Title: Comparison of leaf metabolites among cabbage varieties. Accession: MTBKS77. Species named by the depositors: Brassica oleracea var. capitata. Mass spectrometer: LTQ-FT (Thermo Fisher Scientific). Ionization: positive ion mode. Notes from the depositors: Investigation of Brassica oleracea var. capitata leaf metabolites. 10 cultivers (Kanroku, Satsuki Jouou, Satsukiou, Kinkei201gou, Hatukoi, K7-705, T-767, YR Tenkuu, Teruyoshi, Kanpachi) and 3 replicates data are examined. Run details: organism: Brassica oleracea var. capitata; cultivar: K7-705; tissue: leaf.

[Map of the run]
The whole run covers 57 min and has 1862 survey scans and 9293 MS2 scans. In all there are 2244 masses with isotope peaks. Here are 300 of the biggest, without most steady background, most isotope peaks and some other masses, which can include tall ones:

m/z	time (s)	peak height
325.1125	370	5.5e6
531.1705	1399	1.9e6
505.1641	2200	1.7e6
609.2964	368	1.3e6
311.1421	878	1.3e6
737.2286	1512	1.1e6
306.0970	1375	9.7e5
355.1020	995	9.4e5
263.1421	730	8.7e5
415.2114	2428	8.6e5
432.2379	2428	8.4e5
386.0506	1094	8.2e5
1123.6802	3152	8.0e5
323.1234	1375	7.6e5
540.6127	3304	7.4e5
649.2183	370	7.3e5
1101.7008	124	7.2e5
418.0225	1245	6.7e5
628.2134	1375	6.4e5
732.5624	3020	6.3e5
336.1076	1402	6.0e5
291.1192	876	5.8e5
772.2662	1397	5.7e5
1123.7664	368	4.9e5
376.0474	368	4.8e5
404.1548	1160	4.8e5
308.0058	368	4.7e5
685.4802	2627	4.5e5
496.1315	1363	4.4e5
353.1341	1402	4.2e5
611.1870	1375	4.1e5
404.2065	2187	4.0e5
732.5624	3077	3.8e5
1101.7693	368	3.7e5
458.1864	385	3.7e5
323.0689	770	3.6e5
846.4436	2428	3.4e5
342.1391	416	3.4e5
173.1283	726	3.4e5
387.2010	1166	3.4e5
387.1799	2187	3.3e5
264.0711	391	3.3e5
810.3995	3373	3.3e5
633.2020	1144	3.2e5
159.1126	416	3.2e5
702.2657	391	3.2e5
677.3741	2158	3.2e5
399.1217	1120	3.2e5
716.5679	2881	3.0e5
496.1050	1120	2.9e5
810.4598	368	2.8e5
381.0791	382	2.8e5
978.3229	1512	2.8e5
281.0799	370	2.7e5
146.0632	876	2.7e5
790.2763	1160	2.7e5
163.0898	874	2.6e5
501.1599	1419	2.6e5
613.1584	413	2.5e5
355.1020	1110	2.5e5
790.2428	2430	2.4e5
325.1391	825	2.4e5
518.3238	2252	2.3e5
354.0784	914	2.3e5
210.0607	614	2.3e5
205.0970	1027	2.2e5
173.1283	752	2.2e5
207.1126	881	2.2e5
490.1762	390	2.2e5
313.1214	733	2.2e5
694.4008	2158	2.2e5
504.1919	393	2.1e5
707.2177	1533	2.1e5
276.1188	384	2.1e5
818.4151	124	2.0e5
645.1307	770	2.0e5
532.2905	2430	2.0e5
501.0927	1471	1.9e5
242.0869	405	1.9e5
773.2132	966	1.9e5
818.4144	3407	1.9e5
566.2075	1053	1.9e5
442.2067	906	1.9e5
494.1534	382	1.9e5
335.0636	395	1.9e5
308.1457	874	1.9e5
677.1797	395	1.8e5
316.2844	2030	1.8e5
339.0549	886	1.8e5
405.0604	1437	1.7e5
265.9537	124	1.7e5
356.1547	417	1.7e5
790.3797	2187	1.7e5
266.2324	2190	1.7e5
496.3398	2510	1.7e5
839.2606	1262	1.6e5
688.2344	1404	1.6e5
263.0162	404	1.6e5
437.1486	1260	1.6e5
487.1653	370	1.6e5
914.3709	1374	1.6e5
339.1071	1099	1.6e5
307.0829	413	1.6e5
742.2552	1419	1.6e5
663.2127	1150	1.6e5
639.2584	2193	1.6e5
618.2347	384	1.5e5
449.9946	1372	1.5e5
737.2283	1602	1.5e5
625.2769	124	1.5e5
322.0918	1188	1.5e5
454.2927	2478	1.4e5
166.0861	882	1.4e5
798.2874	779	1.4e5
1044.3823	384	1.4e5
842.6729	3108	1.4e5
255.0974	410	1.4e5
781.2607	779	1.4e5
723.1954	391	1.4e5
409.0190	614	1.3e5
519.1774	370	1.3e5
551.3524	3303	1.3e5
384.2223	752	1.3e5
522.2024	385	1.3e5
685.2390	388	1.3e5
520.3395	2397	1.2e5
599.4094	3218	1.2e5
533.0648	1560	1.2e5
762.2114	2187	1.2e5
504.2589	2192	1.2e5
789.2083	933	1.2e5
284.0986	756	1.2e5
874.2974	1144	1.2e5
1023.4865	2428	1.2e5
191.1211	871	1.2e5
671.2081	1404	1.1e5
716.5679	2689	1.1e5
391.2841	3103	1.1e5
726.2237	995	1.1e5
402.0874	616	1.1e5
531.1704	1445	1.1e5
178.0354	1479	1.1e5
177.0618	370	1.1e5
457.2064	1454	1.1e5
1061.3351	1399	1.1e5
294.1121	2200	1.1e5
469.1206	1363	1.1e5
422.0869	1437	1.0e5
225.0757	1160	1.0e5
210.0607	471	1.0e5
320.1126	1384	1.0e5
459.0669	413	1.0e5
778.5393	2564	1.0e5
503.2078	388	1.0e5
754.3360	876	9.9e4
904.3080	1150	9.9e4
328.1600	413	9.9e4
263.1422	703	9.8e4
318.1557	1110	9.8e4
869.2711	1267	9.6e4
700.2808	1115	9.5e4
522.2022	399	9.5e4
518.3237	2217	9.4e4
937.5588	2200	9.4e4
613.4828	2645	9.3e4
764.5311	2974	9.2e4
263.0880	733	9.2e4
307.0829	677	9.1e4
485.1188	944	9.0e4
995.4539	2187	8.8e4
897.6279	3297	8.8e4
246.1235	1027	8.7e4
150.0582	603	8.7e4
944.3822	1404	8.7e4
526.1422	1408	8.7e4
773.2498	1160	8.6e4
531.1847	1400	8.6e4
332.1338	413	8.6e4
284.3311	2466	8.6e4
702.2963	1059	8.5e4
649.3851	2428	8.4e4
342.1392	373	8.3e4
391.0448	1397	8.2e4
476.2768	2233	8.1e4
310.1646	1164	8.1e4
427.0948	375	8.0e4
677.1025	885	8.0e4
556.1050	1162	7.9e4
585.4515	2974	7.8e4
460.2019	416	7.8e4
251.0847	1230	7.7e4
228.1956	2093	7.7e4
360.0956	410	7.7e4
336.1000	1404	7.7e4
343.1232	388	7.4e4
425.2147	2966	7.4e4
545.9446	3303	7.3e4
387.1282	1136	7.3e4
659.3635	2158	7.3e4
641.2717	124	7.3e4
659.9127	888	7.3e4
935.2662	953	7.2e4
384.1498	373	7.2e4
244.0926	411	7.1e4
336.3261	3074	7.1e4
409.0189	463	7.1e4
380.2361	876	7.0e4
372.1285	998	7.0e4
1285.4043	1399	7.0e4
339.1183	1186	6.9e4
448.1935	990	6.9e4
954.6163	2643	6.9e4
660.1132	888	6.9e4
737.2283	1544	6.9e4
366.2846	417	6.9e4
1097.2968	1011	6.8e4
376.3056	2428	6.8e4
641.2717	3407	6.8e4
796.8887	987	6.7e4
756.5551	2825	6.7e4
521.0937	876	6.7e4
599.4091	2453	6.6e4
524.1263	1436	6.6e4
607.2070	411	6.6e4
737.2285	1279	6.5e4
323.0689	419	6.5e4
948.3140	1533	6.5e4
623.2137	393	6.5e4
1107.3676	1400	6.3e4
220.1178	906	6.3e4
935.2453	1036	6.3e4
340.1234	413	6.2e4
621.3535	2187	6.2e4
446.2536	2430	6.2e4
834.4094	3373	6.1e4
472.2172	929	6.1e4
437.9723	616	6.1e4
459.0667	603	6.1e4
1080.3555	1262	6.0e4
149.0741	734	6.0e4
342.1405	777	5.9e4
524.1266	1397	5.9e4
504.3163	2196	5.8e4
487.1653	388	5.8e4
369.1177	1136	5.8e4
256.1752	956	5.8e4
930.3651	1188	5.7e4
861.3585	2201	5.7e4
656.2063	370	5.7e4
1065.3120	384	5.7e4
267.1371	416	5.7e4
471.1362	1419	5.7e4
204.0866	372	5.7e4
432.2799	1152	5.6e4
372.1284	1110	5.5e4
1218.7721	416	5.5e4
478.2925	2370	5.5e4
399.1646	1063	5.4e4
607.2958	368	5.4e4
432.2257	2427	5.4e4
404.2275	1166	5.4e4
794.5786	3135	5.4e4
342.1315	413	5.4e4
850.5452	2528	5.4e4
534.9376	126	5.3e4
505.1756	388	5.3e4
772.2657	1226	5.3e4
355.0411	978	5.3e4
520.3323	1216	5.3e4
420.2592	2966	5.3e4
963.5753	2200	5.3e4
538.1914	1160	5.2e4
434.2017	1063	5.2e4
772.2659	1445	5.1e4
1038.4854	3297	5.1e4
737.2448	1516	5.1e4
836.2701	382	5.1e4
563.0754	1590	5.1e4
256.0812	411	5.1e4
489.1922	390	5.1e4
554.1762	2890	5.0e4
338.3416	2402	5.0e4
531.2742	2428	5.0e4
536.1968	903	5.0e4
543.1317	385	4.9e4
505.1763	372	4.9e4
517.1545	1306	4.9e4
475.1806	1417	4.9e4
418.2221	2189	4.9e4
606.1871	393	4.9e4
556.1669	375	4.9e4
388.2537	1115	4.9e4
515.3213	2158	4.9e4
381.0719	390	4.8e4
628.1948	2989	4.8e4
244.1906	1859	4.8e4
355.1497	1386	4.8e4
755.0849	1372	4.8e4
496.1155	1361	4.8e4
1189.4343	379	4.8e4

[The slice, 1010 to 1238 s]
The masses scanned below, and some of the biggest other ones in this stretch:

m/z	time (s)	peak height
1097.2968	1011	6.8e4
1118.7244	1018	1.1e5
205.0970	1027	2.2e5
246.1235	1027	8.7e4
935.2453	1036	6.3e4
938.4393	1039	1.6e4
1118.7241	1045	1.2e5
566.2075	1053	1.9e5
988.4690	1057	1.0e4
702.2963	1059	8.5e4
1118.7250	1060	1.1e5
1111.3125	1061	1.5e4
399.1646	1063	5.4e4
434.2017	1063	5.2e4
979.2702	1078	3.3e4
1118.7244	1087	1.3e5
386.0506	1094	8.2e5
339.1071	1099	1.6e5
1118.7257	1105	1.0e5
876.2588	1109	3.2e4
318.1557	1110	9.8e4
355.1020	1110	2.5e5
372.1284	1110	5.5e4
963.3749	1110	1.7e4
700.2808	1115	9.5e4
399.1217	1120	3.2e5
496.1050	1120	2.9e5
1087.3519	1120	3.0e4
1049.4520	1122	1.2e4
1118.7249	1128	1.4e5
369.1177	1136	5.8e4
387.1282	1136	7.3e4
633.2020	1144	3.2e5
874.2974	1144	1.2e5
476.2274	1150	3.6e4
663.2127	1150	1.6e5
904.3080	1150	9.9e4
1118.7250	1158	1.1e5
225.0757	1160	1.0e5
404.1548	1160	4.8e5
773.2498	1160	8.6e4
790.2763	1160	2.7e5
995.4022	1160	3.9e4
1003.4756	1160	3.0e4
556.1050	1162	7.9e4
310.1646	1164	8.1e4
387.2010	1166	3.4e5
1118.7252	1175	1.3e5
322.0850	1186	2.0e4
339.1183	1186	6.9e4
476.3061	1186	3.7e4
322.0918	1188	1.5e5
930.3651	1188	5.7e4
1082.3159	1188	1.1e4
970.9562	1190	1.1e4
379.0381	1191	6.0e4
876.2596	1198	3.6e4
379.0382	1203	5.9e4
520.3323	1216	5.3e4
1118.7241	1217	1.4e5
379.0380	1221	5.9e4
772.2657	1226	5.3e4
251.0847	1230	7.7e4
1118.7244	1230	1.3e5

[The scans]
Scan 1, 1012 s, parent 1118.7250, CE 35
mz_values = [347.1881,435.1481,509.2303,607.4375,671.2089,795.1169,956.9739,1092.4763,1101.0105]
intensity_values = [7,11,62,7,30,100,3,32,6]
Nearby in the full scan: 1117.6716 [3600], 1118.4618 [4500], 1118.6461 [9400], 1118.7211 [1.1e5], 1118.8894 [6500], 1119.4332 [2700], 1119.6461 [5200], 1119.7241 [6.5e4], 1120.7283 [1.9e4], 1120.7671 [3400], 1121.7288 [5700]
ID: Best ion formula, uncertain: C60H96N9O11+. Another ion of the same compound would help confirm this. Much of the strong signal is not assigned to this ion.

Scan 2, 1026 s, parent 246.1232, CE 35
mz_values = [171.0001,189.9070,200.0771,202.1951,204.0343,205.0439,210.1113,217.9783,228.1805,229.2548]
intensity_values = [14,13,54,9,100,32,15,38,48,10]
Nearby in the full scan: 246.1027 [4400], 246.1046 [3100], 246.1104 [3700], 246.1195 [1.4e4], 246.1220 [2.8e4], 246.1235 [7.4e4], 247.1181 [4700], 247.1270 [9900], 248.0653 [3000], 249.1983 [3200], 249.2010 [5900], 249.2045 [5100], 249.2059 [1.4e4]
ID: Best ion formula, uncertain: C13H16N3O2+. This scan alone may not settle the call. Much of the strong signal is not assigned to this ion.

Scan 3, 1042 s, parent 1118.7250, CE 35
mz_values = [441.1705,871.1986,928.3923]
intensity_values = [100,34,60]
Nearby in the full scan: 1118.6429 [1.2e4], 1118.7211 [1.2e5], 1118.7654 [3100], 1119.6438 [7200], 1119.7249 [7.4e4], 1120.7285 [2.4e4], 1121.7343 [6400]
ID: Best ion formula, uncertain: C60H96N9O11+. Another ion of the same compound would help confirm this. Confidence 0.83.

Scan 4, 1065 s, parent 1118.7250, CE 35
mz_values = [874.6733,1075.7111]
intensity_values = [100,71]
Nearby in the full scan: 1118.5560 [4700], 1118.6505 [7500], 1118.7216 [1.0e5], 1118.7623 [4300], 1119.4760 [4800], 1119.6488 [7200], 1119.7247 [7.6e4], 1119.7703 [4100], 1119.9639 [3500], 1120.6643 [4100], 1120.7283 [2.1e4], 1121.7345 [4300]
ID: Best ion formula, uncertain: C60H96N9O11+. Another ion of the same compound would help confirm this. Confidence 0.68.
Fragment ions:
- 1075.7111 C59H95N8O10+ loss of HNCO

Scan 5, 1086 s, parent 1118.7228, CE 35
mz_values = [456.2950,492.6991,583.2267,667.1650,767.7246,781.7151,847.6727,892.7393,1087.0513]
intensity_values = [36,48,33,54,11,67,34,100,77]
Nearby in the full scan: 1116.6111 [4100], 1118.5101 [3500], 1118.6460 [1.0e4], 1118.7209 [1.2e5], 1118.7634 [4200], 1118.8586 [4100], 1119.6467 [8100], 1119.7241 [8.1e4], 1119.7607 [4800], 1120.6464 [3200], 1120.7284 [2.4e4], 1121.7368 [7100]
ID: Best ion formula, uncertain: C60H96N9O11+. Another ion of the same compound would help confirm this.

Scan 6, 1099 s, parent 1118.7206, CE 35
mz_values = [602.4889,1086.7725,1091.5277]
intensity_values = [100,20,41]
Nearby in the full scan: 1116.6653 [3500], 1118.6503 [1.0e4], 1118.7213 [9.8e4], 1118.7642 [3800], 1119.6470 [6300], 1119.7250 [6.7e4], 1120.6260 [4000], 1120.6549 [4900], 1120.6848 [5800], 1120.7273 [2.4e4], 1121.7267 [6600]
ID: Best ion formula, uncertain: C60H96N9O11+. Another ion of the same compound would help confirm this. Much of the strong signal is not assigned to this ion.

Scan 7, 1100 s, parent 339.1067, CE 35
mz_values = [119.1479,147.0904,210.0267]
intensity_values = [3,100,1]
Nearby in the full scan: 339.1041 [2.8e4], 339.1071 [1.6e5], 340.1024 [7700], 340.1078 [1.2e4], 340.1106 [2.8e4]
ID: Reads as siloxane background ion. This scan alone may not settle the call. Confidence 0.93.

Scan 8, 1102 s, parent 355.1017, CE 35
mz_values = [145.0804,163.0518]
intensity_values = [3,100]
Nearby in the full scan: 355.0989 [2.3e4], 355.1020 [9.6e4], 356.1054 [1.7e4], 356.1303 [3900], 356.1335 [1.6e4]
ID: Composition C16H19O9+; not identified further. This scan alone may not settle the call. Much of the strong signal is not assigned to this ion.

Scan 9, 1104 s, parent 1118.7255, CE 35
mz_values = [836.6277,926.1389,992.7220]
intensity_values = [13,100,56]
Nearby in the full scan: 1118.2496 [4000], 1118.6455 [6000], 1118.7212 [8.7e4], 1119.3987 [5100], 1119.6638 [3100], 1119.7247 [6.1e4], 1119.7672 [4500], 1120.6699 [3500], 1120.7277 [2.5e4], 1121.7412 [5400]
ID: Best ion formula, uncertain: C60H96N9O11+. Another ion of the same compound would help confirm this. Much of the strong signal is not assigned to this ion.

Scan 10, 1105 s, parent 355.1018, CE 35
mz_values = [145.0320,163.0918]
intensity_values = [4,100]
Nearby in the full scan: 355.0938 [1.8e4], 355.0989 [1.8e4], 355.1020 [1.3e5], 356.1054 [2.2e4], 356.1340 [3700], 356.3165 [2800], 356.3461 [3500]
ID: Composition C16H19O9+; not identified further. This scan alone may not settle the call. Much of the strong signal is not assigned to this ion.

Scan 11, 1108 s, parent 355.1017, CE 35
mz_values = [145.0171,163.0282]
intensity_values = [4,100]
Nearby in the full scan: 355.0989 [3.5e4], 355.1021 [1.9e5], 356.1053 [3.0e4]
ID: Composition C16H19O9+; not identified further. This scan alone may not settle the call. Much of the strong signal is not assigned to this ion.

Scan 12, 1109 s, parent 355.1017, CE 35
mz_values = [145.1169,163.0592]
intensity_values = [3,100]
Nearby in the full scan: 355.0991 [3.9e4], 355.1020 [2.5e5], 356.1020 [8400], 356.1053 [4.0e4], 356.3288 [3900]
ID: Likely Chlorogenic Acid, O=C(C=Cc1ccc(O)c(O)c1)OC1CC(O)(C(=O)O)CC(O)C1O or a close isomer (C16H18O9, [M+H]+). This scan alone may not settle the call. Confidence 0.81.
Chance of each structure for C16H18O9 [M+H]+:
- Chlorogenic Acid, O=C(C=Cc1ccc(O)c(O)c1)OC1CC(O)(C(=O)O)CC(O)C1O: 43%
- Cryptochlorogenic acid, O=C(C=Cc1ccc(O)c(O)c1)OC1C(O)CC(O)(C(=O)O)CC1O: 10%
- 1-Caffeoylquinic acid, O=C(C=Cc1ccc(O)c(O)c1)OC1(C(=O)O)CC(O)C(O)C(O)C1: 8%
- O=C(C=Cc1ccc(O)c(O)c1)OC1CC(O)C(C(=O)O)C(O)C1O: 3%
- O=C(C=Cc1ccc(O)c(O)c1)OC(=O)C1(O)CC(O)C(O)C(O)C1: 3%
- other: 33%
Fragment ions:
- 163.0592 C6H11O5+

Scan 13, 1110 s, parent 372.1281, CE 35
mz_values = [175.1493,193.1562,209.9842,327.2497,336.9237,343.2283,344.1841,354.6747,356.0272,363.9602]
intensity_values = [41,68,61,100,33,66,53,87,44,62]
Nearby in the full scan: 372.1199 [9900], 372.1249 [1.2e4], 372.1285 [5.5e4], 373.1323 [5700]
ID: Composition C16H22NO9+; not identified further. Another ion of the same compound would help confirm this. Much of the strong signal is not assigned to this ion.

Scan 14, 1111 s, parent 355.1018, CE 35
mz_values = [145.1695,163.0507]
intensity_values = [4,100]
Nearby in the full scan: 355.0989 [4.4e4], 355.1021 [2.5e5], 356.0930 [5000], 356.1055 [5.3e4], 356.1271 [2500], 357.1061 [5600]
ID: Composition C16H19O9+; not identified further. This scan alone may not settle the call. Much of the strong signal is not assigned to this ion.

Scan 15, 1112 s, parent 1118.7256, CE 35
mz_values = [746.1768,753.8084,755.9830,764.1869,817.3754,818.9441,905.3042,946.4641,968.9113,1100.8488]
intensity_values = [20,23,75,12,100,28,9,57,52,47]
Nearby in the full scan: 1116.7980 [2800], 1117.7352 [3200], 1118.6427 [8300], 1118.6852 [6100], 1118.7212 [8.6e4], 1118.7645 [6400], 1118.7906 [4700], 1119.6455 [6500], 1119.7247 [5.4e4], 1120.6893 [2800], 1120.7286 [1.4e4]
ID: Best ion formula, uncertain: C60H96N9O11+. Another ion of the same compound would help confirm this. Much of the strong signal is not assigned to this ion.

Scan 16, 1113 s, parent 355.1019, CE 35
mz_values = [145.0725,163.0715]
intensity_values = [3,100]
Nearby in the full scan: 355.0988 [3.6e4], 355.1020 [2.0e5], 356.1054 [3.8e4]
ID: Composition C16H19O9+; not identified further. This scan alone may not settle the call. Much of the strong signal is not assigned to this ion.

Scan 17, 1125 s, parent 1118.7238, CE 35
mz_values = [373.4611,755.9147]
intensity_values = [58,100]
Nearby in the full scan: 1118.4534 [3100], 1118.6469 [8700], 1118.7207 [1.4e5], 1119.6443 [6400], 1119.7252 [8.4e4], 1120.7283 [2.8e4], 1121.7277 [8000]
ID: Best ion formula, uncertain: C60H96N9O11+. Another ion of the same compound would help confirm this. Much of the strong signal is not assigned to this ion.

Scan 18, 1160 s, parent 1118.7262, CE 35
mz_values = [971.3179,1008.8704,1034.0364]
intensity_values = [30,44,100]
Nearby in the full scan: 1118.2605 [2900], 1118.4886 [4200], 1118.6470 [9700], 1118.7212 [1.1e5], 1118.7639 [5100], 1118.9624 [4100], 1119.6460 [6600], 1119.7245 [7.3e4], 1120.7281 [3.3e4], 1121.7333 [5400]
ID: Best ion formula, uncertain: C60H96N9O11+. Another ion of the same compound would help confirm this. Much of the strong signal is not assigned to this ion.

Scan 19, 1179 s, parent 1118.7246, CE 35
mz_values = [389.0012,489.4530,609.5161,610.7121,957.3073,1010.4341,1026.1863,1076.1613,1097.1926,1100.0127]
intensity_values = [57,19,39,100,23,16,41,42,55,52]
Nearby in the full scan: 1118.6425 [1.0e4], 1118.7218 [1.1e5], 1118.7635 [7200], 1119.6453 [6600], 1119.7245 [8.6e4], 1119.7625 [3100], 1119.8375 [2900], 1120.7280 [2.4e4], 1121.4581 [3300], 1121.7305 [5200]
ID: Best ion formula, uncertain: C60H96N9O11+. Another ion of the same compound would help confirm this. Much of the strong signal is not assigned to this ion.

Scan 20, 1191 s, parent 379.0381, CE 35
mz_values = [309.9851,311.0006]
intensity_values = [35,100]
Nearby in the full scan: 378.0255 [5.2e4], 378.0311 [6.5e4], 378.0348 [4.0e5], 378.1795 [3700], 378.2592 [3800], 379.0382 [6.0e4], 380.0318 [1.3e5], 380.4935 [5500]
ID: Reads as inorganic or metal-containing ion. This scan alone may not settle the call. Confidence 0.78.

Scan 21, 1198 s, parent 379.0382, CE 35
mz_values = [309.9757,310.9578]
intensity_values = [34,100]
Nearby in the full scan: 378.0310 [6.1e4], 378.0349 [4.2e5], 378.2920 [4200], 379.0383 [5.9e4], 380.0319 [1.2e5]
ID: Reads as inorganic or metal-containing ion. This scan alone may not settle the call. Confidence 0.78.

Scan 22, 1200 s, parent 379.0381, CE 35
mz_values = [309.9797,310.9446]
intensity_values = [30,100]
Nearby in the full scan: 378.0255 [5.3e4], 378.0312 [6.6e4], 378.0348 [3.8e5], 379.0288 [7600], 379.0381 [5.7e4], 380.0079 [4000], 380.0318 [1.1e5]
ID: Reads as inorganic or metal-containing ion. This scan alone may not settle the call. Confidence 0.78.

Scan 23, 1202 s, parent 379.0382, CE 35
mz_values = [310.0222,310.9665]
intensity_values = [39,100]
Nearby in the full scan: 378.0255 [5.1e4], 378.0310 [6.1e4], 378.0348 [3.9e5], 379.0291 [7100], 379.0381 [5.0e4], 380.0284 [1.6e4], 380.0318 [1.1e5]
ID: Reads as inorganic or metal-containing ion. This scan alone may not settle the call. Confidence 0.78.

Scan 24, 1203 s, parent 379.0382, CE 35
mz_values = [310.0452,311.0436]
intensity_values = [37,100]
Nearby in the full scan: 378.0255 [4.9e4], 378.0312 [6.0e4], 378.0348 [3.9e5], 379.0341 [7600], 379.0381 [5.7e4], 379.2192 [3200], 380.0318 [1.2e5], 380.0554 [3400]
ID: Reads as inorganic or metal-containing ion. This scan alone may not settle the call. Confidence 0.78.

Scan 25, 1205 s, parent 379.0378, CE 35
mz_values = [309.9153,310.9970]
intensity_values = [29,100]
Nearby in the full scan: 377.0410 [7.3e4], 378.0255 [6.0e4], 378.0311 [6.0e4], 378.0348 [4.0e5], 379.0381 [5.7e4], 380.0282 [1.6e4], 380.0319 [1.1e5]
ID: Reads as inorganic or metal-containing ion. This scan alone may not settle the call. Confidence 0.78.

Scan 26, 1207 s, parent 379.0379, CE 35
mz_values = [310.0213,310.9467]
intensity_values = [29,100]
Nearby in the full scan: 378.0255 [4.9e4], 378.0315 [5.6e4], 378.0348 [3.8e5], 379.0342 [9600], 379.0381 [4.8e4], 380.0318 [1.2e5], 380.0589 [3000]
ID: Reads as inorganic or metal-containing ion. This scan alone may not settle the call. Confidence 0.78.

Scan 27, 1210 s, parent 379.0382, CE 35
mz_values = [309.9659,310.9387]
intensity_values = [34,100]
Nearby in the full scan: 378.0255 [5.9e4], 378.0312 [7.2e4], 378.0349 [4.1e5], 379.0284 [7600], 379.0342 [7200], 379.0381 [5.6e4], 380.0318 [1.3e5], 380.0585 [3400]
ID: Reads as inorganic or metal-containing ion. This scan alone may not settle the call. Confidence 0.78.

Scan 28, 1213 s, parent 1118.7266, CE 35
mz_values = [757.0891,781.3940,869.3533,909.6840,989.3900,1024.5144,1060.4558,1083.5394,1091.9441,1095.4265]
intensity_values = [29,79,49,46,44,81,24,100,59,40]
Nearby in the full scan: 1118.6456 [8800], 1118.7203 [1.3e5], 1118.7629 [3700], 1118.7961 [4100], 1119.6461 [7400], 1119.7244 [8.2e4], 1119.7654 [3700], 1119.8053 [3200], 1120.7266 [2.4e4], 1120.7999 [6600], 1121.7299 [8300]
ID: Best ion formula, uncertain: C60H96N9O11+. Another ion of the same compound would help confirm this. Much of the strong signal is not assigned to this ion.

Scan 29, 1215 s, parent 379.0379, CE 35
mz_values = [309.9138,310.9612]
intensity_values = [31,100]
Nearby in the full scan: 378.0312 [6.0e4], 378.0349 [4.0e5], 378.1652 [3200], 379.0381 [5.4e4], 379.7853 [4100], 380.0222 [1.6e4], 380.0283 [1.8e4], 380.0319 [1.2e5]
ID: Reads as inorganic or metal-containing ion. Confidence 0.80.

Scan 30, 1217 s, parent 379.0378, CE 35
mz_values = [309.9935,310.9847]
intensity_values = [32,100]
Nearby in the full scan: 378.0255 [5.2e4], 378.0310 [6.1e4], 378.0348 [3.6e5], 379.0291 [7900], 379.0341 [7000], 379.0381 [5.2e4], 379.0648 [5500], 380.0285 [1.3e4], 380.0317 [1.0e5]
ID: Reads as inorganic or metal-containing ion. This scan alone may not settle the call. Confidence 0.78.

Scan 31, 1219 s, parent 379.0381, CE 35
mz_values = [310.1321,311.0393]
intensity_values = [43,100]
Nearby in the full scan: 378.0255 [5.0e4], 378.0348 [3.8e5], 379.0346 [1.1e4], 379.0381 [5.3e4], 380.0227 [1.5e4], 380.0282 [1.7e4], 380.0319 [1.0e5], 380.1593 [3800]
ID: Reads as inorganic or metal-containing ion. This scan alone may not settle the call. Confidence 0.78.

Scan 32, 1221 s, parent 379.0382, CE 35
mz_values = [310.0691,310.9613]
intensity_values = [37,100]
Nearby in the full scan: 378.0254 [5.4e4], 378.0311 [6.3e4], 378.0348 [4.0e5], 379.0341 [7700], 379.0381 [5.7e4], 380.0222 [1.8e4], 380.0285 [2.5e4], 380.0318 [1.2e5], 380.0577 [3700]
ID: Reads as inorganic or metal-containing ion. This scan alone may not settle the call. Confidence 0.78.

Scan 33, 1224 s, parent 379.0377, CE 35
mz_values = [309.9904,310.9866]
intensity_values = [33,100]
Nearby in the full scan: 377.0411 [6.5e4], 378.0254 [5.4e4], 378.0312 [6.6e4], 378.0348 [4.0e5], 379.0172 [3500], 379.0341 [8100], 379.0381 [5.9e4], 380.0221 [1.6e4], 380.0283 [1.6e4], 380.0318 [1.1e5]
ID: Reads as inorganic or metal-containing ion. This scan alone may not settle the call. Confidence 0.78.

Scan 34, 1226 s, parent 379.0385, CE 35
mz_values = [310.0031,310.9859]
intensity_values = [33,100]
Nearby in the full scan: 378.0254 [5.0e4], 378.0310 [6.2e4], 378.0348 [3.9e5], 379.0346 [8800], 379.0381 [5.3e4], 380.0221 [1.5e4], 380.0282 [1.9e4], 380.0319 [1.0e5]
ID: Reads as inorganic or metal-containing ion. This scan alone may not settle the call. Confidence 0.78.

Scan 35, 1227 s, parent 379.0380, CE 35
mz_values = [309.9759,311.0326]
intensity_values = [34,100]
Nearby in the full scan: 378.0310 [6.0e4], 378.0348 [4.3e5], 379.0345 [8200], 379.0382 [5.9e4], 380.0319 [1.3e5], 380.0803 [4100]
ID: Reads as inorganic or metal-containing ion. This scan alone may not settle the call. Confidence 0.78.

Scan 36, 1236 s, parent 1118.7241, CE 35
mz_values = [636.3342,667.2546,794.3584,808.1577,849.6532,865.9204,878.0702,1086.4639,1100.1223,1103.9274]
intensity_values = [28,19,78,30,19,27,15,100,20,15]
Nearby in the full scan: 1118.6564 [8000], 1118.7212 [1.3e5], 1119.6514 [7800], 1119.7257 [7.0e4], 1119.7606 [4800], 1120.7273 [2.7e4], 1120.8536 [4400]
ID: Best ion formula, uncertain: C60H96N9O11+. Another ion of the same compound would help confirm this. Much of the strong signal is not assigned to this ion.

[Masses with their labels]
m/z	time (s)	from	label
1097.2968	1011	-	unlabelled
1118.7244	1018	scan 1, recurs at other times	tentatively C60H96N9O11+ (the spectrum may be mixed) (perhaps background, or a peak's tail)
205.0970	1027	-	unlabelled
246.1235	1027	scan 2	tentatively C13H16N3O2+ (the spectrum may be mixed)
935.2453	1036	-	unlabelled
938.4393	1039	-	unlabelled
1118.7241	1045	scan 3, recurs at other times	tentatively C60H96N9O11+ (perhaps background, or a peak's tail)
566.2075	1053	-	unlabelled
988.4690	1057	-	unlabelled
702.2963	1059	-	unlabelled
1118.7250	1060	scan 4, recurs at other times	tentatively C60H96N9O11+ (perhaps background, or a peak's tail)
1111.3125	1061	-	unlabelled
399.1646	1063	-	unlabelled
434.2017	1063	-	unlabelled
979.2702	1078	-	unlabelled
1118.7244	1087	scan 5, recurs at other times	tentatively C60H96N9O11+ (perhaps background, or a peak's tail)
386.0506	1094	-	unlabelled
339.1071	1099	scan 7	probably a siloxane background ion
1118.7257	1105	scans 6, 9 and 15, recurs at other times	tentatively C60H96N9O11+ (the spectrum may be mixed) (perhaps background, or a peak's tail)
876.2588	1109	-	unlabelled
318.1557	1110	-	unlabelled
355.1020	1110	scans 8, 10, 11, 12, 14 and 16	likely Chlorogenic Acid or an isomer, C16H18O9 [M+H]+
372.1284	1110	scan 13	probably C16H22NO9+ (the spectrum may be mixed)
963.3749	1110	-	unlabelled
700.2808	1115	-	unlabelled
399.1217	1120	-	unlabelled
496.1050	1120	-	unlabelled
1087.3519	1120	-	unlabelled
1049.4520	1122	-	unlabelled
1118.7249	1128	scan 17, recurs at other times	tentatively C60H96N9O11+ (the spectrum may be mixed) (perhaps background, or a peak's tail)
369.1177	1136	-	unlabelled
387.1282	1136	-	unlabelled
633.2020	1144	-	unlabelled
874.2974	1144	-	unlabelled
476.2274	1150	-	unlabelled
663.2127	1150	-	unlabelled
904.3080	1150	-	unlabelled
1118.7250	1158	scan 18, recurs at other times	tentatively C60H96N9O11+ (the spectrum may be mixed) (perhaps background, or a peak's tail)
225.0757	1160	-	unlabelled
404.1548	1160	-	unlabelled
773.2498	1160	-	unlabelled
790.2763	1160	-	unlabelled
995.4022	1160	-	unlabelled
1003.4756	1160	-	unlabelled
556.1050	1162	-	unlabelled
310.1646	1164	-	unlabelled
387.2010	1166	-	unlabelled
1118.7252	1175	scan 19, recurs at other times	tentatively C60H96N9O11+ (the spectrum may be mixed) (perhaps background, or a peak's tail)
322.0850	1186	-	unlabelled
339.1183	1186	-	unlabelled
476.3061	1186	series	likely a PEG-type polymer or detergent, one of a series with steps of C2H4O
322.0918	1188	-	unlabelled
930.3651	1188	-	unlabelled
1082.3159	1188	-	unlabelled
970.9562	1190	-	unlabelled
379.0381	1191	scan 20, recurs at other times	probably an inorganic or metal-containing ion (perhaps background, or a peak's tail)
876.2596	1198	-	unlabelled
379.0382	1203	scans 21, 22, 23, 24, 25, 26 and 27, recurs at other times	probably an inorganic or metal-containing ion (perhaps background, or a peak's tail)
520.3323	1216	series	likely a PEG-type polymer or detergent, one of a series with steps of C2H4O
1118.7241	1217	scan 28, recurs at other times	tentatively C60H96N9O11+ (the spectrum may be mixed) (perhaps background, or a peak's tail)
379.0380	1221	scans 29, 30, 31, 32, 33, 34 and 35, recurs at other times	probably an inorganic or metal-containing ion (perhaps background, or a peak's tail)
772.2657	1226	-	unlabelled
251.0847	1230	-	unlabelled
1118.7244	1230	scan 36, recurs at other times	tentatively C60H96N9O11+ (the spectrum may be mixed) (perhaps background, or a peak's tail)